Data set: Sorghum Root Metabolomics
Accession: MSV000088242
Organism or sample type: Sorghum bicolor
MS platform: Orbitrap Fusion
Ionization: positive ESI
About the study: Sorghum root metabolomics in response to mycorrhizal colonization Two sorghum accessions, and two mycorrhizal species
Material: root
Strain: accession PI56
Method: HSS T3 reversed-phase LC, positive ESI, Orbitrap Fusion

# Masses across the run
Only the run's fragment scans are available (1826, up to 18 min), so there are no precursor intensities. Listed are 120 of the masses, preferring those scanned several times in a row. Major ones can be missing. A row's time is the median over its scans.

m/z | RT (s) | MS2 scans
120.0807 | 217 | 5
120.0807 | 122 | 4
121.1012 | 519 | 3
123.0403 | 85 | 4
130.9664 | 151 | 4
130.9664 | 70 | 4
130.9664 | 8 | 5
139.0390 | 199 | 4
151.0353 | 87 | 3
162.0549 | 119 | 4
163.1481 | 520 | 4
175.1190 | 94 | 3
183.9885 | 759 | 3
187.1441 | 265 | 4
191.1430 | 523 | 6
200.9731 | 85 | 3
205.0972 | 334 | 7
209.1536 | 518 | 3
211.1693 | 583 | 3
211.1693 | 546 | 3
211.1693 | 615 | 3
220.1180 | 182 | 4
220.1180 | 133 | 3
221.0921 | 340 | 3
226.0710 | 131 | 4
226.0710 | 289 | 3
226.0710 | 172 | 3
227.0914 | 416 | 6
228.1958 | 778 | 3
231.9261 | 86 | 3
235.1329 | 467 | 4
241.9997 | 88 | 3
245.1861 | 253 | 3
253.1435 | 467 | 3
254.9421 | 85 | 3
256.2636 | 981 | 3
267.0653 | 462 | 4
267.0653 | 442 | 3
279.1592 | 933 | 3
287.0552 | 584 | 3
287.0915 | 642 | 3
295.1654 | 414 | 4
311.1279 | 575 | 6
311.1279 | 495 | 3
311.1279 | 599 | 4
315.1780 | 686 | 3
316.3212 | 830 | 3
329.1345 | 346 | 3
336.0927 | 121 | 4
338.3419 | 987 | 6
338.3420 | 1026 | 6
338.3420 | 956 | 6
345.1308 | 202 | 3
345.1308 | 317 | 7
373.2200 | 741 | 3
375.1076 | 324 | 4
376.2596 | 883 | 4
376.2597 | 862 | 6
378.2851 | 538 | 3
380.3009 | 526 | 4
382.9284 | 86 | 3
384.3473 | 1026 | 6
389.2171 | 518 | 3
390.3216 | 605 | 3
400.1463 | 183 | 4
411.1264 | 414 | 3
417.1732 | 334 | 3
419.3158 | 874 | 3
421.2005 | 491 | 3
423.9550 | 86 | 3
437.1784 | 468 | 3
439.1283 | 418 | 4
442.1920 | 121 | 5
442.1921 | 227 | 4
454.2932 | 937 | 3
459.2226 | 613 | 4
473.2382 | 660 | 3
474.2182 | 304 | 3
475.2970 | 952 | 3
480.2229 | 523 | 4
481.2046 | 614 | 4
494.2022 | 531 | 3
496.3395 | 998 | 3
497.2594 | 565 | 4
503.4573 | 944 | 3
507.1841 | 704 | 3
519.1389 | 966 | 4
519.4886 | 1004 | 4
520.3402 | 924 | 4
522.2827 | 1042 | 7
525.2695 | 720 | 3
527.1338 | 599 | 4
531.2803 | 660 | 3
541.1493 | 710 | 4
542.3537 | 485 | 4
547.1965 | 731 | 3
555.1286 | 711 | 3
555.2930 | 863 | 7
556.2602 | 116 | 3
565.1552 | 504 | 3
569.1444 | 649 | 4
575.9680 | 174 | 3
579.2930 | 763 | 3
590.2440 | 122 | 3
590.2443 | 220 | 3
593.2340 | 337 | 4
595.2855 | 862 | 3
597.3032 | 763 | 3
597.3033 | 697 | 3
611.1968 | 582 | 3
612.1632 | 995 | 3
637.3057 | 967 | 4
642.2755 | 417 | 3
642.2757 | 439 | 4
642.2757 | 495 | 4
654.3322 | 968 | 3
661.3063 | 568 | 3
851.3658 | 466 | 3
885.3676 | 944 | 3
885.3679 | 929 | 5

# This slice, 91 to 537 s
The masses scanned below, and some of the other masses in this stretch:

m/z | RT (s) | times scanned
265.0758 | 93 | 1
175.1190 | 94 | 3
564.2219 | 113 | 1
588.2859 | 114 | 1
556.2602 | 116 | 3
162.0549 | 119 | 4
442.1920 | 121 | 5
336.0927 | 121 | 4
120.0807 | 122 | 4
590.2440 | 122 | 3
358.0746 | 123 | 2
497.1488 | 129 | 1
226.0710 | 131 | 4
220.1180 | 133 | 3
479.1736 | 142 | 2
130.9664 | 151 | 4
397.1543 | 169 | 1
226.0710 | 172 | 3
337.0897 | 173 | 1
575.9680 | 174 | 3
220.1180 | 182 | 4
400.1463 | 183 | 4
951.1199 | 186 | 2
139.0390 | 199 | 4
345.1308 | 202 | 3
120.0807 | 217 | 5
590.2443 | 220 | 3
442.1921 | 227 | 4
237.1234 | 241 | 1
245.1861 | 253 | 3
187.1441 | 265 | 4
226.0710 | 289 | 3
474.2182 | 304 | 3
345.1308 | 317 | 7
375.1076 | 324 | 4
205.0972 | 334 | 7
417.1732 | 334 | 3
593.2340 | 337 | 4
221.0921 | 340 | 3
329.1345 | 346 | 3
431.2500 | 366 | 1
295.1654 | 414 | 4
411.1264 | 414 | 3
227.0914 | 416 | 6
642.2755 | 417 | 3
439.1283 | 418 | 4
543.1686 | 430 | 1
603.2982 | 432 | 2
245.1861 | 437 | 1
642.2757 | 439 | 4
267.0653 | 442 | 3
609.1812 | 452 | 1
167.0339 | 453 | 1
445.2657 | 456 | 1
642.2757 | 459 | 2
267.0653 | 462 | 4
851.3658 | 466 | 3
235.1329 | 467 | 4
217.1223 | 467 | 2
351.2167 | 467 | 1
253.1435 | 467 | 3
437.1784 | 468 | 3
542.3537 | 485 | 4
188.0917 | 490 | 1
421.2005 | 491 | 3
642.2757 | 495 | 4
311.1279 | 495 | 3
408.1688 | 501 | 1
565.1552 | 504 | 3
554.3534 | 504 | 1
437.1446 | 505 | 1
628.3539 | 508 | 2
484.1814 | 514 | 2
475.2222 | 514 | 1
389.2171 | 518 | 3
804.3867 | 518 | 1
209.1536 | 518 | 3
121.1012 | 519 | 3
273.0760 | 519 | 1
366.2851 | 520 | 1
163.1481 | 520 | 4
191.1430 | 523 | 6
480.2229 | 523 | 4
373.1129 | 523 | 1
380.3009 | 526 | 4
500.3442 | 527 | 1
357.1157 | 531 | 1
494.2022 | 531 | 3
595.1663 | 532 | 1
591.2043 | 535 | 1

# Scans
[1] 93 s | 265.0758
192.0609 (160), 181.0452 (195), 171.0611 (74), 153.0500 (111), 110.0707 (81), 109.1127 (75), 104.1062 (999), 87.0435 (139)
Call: Small ions: 110.0707 C5H8N3+.

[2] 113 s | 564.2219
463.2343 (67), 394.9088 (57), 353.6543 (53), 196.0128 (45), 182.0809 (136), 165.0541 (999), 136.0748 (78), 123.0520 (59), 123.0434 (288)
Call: Small ions: 136.0748 C8H10NO+, 123.0434 C7H7O2+. Formula candidates: C29H35NNaO9+, score 0.09.

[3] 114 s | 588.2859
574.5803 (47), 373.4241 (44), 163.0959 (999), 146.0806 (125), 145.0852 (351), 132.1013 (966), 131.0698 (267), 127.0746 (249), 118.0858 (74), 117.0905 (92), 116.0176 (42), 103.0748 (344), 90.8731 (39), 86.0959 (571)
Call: Formula candidates: C24H46NO15+, score 0.71; C28H48NO8P2+, score 0.15; C37H38N3O4+, score 0.10. Under C24H46NO15+: assigned product ions: 163.0959 C7H15O4+, 145.0852 C7H13O3+, 131.0698 C6H11O3+, 127.0746 C7H11O2+, 117.0905 C6H13O2+, 103.0748 C5H11O2+.

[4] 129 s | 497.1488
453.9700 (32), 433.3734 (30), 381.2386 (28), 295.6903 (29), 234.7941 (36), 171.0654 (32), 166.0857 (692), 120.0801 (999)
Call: Small ions: 166.0857 C9H12NO2+, 120.0801 C8H10N+. Possible markers: 120.0801 (phenylalanine immonium). Formula candidates: C24H25N4O6S+, score 0.09; C18H26N4NaO11+, score 0.08.

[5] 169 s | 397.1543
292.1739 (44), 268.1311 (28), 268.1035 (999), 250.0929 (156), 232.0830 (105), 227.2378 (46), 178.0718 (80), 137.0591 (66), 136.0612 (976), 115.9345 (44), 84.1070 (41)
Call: Small ions: 137.0591 C8H9O2+, 136.0612 C5H6N5+. Possible markers: 136.0612 (protonated adenine).

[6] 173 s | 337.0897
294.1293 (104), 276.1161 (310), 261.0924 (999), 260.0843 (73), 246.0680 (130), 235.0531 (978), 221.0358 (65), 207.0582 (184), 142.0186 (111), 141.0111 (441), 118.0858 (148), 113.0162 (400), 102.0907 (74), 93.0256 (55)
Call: Small ions: 118.0858 C5H12NO2+, 102.0907 C5H12NO+.

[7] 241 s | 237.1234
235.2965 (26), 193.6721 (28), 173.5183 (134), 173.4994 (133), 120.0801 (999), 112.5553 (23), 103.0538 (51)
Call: C12H17N2O3+; most likely C12H16N2O3 as [M+H]+. No structure assigned. Confidence 0.88.
Assigned peaks: 120.0801 C8H10N+ loss of C4H7NO3; 103.0538 C8H7+ loss of C4H10N2O3
Candidates for C12H16N2O3 [M+H]+, with the chance of each: Ala-phe, CC(N)C(=O)NC(Cc1ccccc1)C(=O)O, p=0.06; beta-Ala-Phe, NCCC(=O)NC(Cc1ccccc1)C(=O)O, p=0.04; Phe-beta-Ala, NC(Cc1ccccc1)C(=O)NCCC(=O)O, p=0.03; not listed, p=0.87

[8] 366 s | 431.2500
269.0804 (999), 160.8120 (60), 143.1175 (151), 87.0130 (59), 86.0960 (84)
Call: Small ions: 143.1175 C7H15N2O+, 86.0960 C5H12N+.

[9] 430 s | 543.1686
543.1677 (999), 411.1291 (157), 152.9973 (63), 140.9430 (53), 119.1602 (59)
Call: Tentative composition C22H32NaO14+. A better scan would help confirm this.

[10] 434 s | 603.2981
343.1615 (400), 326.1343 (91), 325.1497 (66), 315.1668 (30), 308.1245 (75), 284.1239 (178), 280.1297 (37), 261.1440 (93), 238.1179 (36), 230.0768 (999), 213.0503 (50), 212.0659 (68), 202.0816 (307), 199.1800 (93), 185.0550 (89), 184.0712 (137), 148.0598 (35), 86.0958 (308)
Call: C25H43N6O11+; most likely C25H42N6O11 as [M+H]+. No structure assigned. Confidence 0.99. Likely class: Carboxylic acids and derivatives.
Assigned peaks: 343.1615 C16H25NO7+•; 325.1497 C14H21N4O5+; 284.1239 C14H20O6+•; 230.0768 C8H12N3O5+; 212.0659 C8H10N3O4+; 202.0816 C7H12N3O4+; 199.1800 C11H23N2O+; 185.0550 C7H9N2O4+; 184.0712 C7H10N3O3+; 86.0958 C5H12N+

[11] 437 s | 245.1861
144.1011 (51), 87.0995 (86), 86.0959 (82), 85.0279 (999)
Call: C12H25N2O3+; most likely C12H24N2O3 as [M+H]+. No structure assigned. Confidence 0.92.
Assigned peaks: 144.1011 C7H14NO2+ loss of C5H11NO; 86.0959 C5H12N+ loss of C7H13NO3; 85.0279 C4H5O2+ loss of C8H20N2O

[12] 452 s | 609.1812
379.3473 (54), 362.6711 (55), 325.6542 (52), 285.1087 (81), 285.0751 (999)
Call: C28H33O15+; most likely C28H32O15 as [M+H]+. No structure assigned. Confidence 0.75.
Assigned peaks: 285.0751 C16H13O5+
Candidates for C28H32O15 [M+H]+, with the chance of each: COc1ccc(-c2coc3cc(OC4OC(COC5OC(CO)C(O)C(O)C5O)C(O)C(O)C4O)cc(O)c3c2=O)cc1, p=0.12; not listed, p=0.88

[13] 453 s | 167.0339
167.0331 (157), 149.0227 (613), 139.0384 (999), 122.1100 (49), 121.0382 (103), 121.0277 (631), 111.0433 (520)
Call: Ion formula C8H7O4+; adduct and structure open. Confidence 1.00.
Assigned peaks: 167.0331 C8H7O4+ precursor; 149.0227 C8H5O3+ loss of H2O; 139.0384 C7H7O3+ loss of CO; 121.0277 C7H5O2+ loss of CH2O2; 111.0433 C6H7O2+ loss of C2O2

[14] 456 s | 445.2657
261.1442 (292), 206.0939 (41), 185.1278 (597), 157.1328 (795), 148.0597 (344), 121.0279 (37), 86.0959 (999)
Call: C20H37N4O7+; most likely C20H36N4O7 as [M+H]+. No structure assigned. Confidence 0.99.
Assigned peaks: 261.1442 C11H21N2O5+ loss of C9H16N2O2; 185.1278 C9H17N2O2+; 157.1328 C8H17N2O+; 148.0597 C5H10NO4+; 86.0959 C5H12N+

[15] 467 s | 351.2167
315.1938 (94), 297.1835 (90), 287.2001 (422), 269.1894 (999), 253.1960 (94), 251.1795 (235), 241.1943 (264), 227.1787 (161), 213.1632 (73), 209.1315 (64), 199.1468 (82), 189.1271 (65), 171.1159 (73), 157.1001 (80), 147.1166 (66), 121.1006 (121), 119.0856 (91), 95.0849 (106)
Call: Ion formula C20H31O5+; adduct and structure open. Confidence 1.00.
Assigned peaks: 315.1938 C20H27O3+ loss of 2 H2O; 297.1835 C20H25O2+ loss of 3 H2O; 287.2001 C19H27O2+ loss of CH2O2 + H2O; 269.1894 C19H25O+; 241.1943 C18H25+ loss of C2H6O5; 227.1787 C17H23+ loss of C3H8O5; 213.1632 C16H21+ loss of C4H10O5; 199.1468 C15H19+ loss of C5H12O5; 189.1271 C13H17O+ loss of C7H14O4; 171.1159 C13H15+ loss of C7H16O5; 157.1001 C12H13+ loss of C8H18O5; 147.1166 C11H15+; 121.1006 C9H13+; 119.0856 C9H11+; 95.0849 C7H11+

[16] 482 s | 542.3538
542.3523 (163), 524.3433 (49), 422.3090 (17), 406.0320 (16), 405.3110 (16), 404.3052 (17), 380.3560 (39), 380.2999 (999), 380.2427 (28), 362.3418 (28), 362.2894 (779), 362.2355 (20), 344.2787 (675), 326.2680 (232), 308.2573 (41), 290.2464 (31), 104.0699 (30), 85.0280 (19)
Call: C25H52NO11+; most likely C25H51NO11 as [M+H]+. No structure assigned. Confidence 0.93.
Assigned peaks: 542.3523 C25H52NO11+ precursor; 380.2999 C19H42NO6+ loss of C6H10O5; 362.2894 C19H40NO5+ loss of C6H12O6; 344.2787 C19H38NO4+ loss of C6H14O7

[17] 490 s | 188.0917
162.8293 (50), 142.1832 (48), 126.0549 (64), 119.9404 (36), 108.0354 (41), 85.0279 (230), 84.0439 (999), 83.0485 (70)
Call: Ion formula C8H14NO4+; adduct and structure open. Confidence 1.00.
Assigned peaks: 126.0549 C6H8NO2+ loss of C2H6O2; 85.0279 C4H5O2+ loss of C4H9NO2; 84.0439 C4H6NO+ loss of C4H8O3; 83.0485 C5H7O+ loss of C3H7NO3
Candidates for C8H15NO5 [M+H-H2O]+, with the chance of each: 2-(Acetylamino)-2,6-Dideoxy-Alpha-Galactopyranose, CC(=O)NC1C(O)OC(C)C(O)C1O, p=0.44; N-(3,4,5-trihydroxy-6-methyloxan-2-yl)acetamide, CC(=O)NC1OC(C)C(O)C(O)C1O, p=0.05; not listed, p=0.51

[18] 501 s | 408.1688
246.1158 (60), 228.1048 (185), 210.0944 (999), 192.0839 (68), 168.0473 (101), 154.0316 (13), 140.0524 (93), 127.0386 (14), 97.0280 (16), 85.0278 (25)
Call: C17H30NO8S+; most likely C17H29NO8S as [M+H]+. No structure assigned. Confidence 0.92.
Assigned peaks: 228.1048 C11H18NO2S+ loss of C6H12O6; 210.0944 C11H16NOS+ loss of C6H14O7; 192.0839 C11H14NS+; 168.0473 C8H10NOS+; 140.0524 C7H10NS+

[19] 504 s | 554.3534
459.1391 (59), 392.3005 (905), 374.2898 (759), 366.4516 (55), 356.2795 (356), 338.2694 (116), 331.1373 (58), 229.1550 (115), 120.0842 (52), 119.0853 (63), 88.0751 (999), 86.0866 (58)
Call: Ion formula C26H52NO11+; adduct and structure open.

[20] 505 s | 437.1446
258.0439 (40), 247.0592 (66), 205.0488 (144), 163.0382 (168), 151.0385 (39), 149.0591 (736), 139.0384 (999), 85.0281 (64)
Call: Ion formula C21H25O10+; adduct and structure open. Confidence 1.00. Likely class: Flavonoids.
Assigned peaks: 247.0592 C13H11O5+ loss of C8H14O5; 205.0488 C11H9O4+; 163.0382 C9H7O3+; 149.0591 C9H9O2+; 139.0384 C7H7O3+; 85.0281 C4H5O2+

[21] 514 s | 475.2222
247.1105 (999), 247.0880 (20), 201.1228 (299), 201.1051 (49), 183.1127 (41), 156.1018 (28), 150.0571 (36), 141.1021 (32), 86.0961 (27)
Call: Ion formula C20H35N4O7S+; adduct and structure open. Confidence 0.99. Likely class: Polypeptides.
Assigned peaks: 201.1228 C9H17N2O3+; 201.1051 C9H17N2OS+; 183.1127 C9H15N2O2+

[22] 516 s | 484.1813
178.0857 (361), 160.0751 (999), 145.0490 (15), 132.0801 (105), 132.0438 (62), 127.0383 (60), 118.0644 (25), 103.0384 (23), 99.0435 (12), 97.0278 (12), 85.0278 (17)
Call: Ion formula C22H30NO11+; adduct and structure open. Confidence 0.99.
Assigned peaks: 178.0857 C10H12NO2+; 160.0751 C10H10NO+; 132.0801 C9H10N+; 132.0438 C8H6NO+; 127.0383 C6H7O3+

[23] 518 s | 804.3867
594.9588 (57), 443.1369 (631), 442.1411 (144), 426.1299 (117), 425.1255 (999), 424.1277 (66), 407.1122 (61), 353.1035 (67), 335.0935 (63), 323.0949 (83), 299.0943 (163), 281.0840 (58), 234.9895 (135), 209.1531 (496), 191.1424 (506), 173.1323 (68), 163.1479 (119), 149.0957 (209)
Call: Small ions: 163.1479 C12H19+, 149.0957 C10H13O+.

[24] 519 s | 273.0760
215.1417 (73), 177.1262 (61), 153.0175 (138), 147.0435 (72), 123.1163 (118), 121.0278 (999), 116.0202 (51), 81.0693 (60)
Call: C15H13O5+; most likely C15H12O5 as [M+H]+. No structure assigned. Confidence 0.91.
Assigned peaks: 153.0175 C7H5O4+ loss of C8H8O; 147.0435 C9H7O2+ loss of C6H6O3; 121.0278 C7H5O2+ loss of C8H8O3

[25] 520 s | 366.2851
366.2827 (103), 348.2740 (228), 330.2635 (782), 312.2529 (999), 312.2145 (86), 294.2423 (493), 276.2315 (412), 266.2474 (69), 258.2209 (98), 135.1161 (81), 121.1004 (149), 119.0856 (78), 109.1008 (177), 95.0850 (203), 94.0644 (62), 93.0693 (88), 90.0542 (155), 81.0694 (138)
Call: C18H40NO6+; most likely C18H39NO6 as [M+H]+. No structure assigned. Confidence 0.94.
Assigned peaks: 366.2827 C18H40NO6+ precursor; 312.2529 C18H34NO3+ loss of 3 H2O; 294.2423 C18H32NO2+; 276.2315 C18H30NO+; 266.2474 C17H32NO+; 135.1161 C10H15+; 121.1004 C9H13+; 119.0856 C9H11+; 109.1008 C8H13+; 95.0850 C7H11+; 94.0644 C6H8N+; 93.0693 C7H9+; 90.0542 C3H8NO2+; 81.0694 C6H9+

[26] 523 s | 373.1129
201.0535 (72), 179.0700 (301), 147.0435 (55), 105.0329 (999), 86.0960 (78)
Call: Ion formula C16H21O10+; adduct and structure open. Confidence 0.91.
Assigned peaks: 201.0535 C12H9O3+; 179.0700 C10H11O3+ loss of C6H10O7; 147.0435 C9H7O2+; 105.0329 C7H5O+

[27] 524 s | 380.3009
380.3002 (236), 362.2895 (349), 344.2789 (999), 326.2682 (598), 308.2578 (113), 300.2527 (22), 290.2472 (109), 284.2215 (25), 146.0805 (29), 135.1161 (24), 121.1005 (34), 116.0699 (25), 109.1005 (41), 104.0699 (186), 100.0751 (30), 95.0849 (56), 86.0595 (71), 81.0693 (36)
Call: C19H42NO6+; most likely C19H41NO6 as [M+H]+. No structure assigned. Confidence 0.86.
Assigned peaks: 380.3002 C19H42NO6+ precursor; 362.2895 C19H40NO5+ loss of H2O; 344.2789 C19H38NO4+ loss of 2 H2O; 326.2682 C19H36NO3+ loss of 3 H2O; 308.2578 C19H34NO2+; 290.2472 C19H32NO+; 109.1005 C8H13+; 104.0699 C4H10NO2+; 95.0849 C7H11+; 86.0595 C4H8NO+

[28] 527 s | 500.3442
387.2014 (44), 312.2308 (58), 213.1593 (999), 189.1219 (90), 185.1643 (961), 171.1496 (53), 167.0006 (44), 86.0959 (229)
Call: C24H46N5O6+; most likely C24H45N5O6 as [M+H]+. No structure assigned. Confidence 0.99.
Assigned peaks: 312.2308 C21H30NO+; 213.1593 C11H21N2O2+; 189.1219 C8H17N2O3+; 185.1643 C10H21N2O+; 86.0959 C5H12N+
Candidates for C24H45N5O6 [M+H]+, with the chance of each: CC(C)CC(N)C(=O)NC(C(=O)NC(C(=O)NC(CC(C)C)C(=O)NCC(=O)O)C(C)C)C(C)C (in silico), p=0.06; CCC(C)C(NC(=O)C(N)C(C)C)C(=O)NC(C(=O)NC(C(=O)NCC(=O)O)C(C)CC)C(C)C, p=0.04; not listed, p=0.90

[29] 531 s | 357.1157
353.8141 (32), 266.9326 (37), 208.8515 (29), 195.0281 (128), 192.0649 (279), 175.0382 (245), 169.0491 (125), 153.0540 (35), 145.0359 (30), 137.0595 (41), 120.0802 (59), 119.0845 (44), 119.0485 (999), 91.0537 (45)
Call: Small ions: 169.0491 C8H9O4+, 120.0802 C8H10N+.

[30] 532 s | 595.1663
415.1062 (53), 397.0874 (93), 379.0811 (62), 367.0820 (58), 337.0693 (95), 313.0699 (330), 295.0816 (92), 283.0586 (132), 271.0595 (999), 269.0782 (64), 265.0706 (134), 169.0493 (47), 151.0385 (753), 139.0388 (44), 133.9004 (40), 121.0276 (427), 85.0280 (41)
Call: Ion formula C27H31O15+; adduct and structure open. Confidence 0.98.
Assigned peaks: 415.1062 C14H23O14+ loss of C13H8O; 337.0693 C19H13O6+; 313.0699 C17H13O6+; 283.0586 C16H11O5+; 271.0595 C15H11O5+; 169.0493 C8H9O4+; 151.0385 C8H7O3+; 139.0388 C7H7O3+; 121.0276 C7H5O2+; 85.0280 C4H5O2+

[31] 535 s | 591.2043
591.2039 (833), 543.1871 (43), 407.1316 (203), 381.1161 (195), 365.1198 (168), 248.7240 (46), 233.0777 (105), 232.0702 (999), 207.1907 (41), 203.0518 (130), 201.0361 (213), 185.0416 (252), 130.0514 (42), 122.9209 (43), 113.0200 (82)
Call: C27H36NaO13+; most likely C27H36O13 as [M+Na]+. No structure assigned. Confidence 0.94.
Assigned peaks: 591.2039 C27H36NaO13+ precursor; 407.1316 C20H23O9+ loss of C7H13NaO4; 381.1161 C18H21O9+; 365.1198 C16H22NaO8+; 233.0777 C11H14NaO4+; 232.0702 C11H13NaO4+•; 203.0518 C6H12NaO6+; 201.0361 C6H10NaO6+; 185.0416 C6H10NaO5+; 113.0200 C3H6NaO3+
Candidates for C27H36O13 [M+Na]+, with the chance of each: Citrusin B, COc1cc(C(O)C(CO)Oc2c(OC)cc(C=CCO)cc2OC)ccc1OC1OC(CO)C(O)C(O)C1O, p=0.06; COc1cc(C(O)C(COC2OC(CO)C(O)C(O)C2O)Oc2c(OC)cc(C=CCO)cc2OC)ccc1O, p=0.05; Guaiacylglycerol beta-sinapyl ether 7-O-glucoside, COc1cc(C(OC2OC(CO)C(O)C(O)C2O)C(CO)Oc2c(OC)cc(C=CCO)cc2OC)ccc1O, p=0.05; not listed, p=0.84

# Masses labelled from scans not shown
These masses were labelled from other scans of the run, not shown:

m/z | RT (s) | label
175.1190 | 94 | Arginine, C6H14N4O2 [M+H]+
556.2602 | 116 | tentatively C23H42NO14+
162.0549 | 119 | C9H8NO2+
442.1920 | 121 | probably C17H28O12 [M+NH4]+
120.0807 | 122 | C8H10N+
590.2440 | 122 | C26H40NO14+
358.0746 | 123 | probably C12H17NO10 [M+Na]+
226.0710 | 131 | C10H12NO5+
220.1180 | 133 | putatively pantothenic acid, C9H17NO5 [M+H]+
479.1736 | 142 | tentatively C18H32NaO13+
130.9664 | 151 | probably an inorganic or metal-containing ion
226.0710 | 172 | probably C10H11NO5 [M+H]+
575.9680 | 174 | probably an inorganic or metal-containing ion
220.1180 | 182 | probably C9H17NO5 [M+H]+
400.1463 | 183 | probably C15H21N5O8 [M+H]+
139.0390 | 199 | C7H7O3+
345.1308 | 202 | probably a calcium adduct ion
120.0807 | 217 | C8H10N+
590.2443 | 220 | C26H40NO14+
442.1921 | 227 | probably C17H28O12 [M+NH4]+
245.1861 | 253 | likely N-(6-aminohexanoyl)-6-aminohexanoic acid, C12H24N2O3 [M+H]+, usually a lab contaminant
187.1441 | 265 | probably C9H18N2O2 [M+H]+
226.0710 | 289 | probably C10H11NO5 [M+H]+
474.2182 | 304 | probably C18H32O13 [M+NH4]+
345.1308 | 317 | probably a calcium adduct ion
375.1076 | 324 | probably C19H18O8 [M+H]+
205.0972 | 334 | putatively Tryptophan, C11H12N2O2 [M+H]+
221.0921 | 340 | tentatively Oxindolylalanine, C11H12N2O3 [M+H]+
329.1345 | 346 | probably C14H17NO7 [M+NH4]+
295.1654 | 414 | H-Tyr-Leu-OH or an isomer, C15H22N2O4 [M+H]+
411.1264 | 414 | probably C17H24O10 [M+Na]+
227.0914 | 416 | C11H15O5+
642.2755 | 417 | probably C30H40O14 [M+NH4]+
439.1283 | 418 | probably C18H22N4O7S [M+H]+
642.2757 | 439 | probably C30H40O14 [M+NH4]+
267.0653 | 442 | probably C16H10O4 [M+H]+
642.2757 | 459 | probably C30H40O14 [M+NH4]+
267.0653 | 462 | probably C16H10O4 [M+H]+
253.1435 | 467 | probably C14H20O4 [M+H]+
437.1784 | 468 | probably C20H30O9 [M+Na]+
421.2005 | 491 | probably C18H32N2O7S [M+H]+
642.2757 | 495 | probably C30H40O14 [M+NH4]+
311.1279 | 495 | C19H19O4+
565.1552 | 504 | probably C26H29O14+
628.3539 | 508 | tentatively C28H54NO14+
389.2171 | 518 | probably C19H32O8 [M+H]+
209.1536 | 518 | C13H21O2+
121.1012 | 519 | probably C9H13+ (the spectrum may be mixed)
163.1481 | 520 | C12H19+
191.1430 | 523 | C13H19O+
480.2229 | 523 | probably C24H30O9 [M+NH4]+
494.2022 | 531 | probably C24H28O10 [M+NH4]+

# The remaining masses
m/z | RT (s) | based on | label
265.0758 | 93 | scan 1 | unassigned
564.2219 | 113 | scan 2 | unassigned
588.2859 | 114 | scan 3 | unassigned
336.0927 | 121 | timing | probably [M+H]+ of the molecule that gives 358.0746 (C12H17NO10)
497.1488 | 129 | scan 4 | unassigned
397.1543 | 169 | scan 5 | unassigned
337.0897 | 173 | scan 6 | unassigned
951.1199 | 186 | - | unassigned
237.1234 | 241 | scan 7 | probably C12H16N2O3 [M+H]+
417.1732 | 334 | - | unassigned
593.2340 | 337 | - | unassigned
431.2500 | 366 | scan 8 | unassigned
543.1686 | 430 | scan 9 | tentatively C22H32NaO14+
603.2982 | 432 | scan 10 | probably C25H42N6O11 [M+H]+
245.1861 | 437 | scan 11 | probably C12H24N2O3 [M+H]+
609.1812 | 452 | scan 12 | probably C28H32O15 [M+H]+
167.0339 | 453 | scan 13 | C8H7O4+
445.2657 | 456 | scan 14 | probably C20H36N4O7 [M+H]+
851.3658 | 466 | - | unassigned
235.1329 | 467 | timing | probably [M+H-H2O]+ of the molecule that gives 253.1435 (C14H20O4)
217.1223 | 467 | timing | probably [M+H-2H2O]+ of the molecule that gives 253.1435 (C14H20O4)
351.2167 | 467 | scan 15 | C20H31O5+
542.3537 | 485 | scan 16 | probably C25H51NO11 [M+H]+
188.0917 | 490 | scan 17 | C8H14NO4+
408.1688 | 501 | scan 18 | probably C17H29NO8S [M+H]+
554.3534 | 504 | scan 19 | probably C26H52NO11+
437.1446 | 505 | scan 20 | C21H25O10+
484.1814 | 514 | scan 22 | C22H30NO11+
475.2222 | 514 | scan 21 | C20H35N4O7S+
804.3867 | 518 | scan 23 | unassigned
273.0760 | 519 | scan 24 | probably C15H12O5 [M+H]+
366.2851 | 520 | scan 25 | probably C18H39NO6 [M+H]+
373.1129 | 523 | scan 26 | C16H21O10+
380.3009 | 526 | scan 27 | probably C19H41NO6 [M+H]+
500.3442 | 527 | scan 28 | probably C24H45N5O6 [M+H]+
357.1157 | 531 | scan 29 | unassigned
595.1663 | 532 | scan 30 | C27H31O15+
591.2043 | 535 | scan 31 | probably C27H36O13 [M+Na]+

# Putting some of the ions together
- At 123 s, 2 masses probably come from one molecule, C12H17NO10: 358.0746 [M+Na]+ and 336.0927 [M+H]+.
- At 467 s, 3 masses probably come from one molecule, C14H20O4: 253.1435 [M+H]+, 235.1329 [M+H-H2O]+ and 217.1223 [M+H-2H2O]+.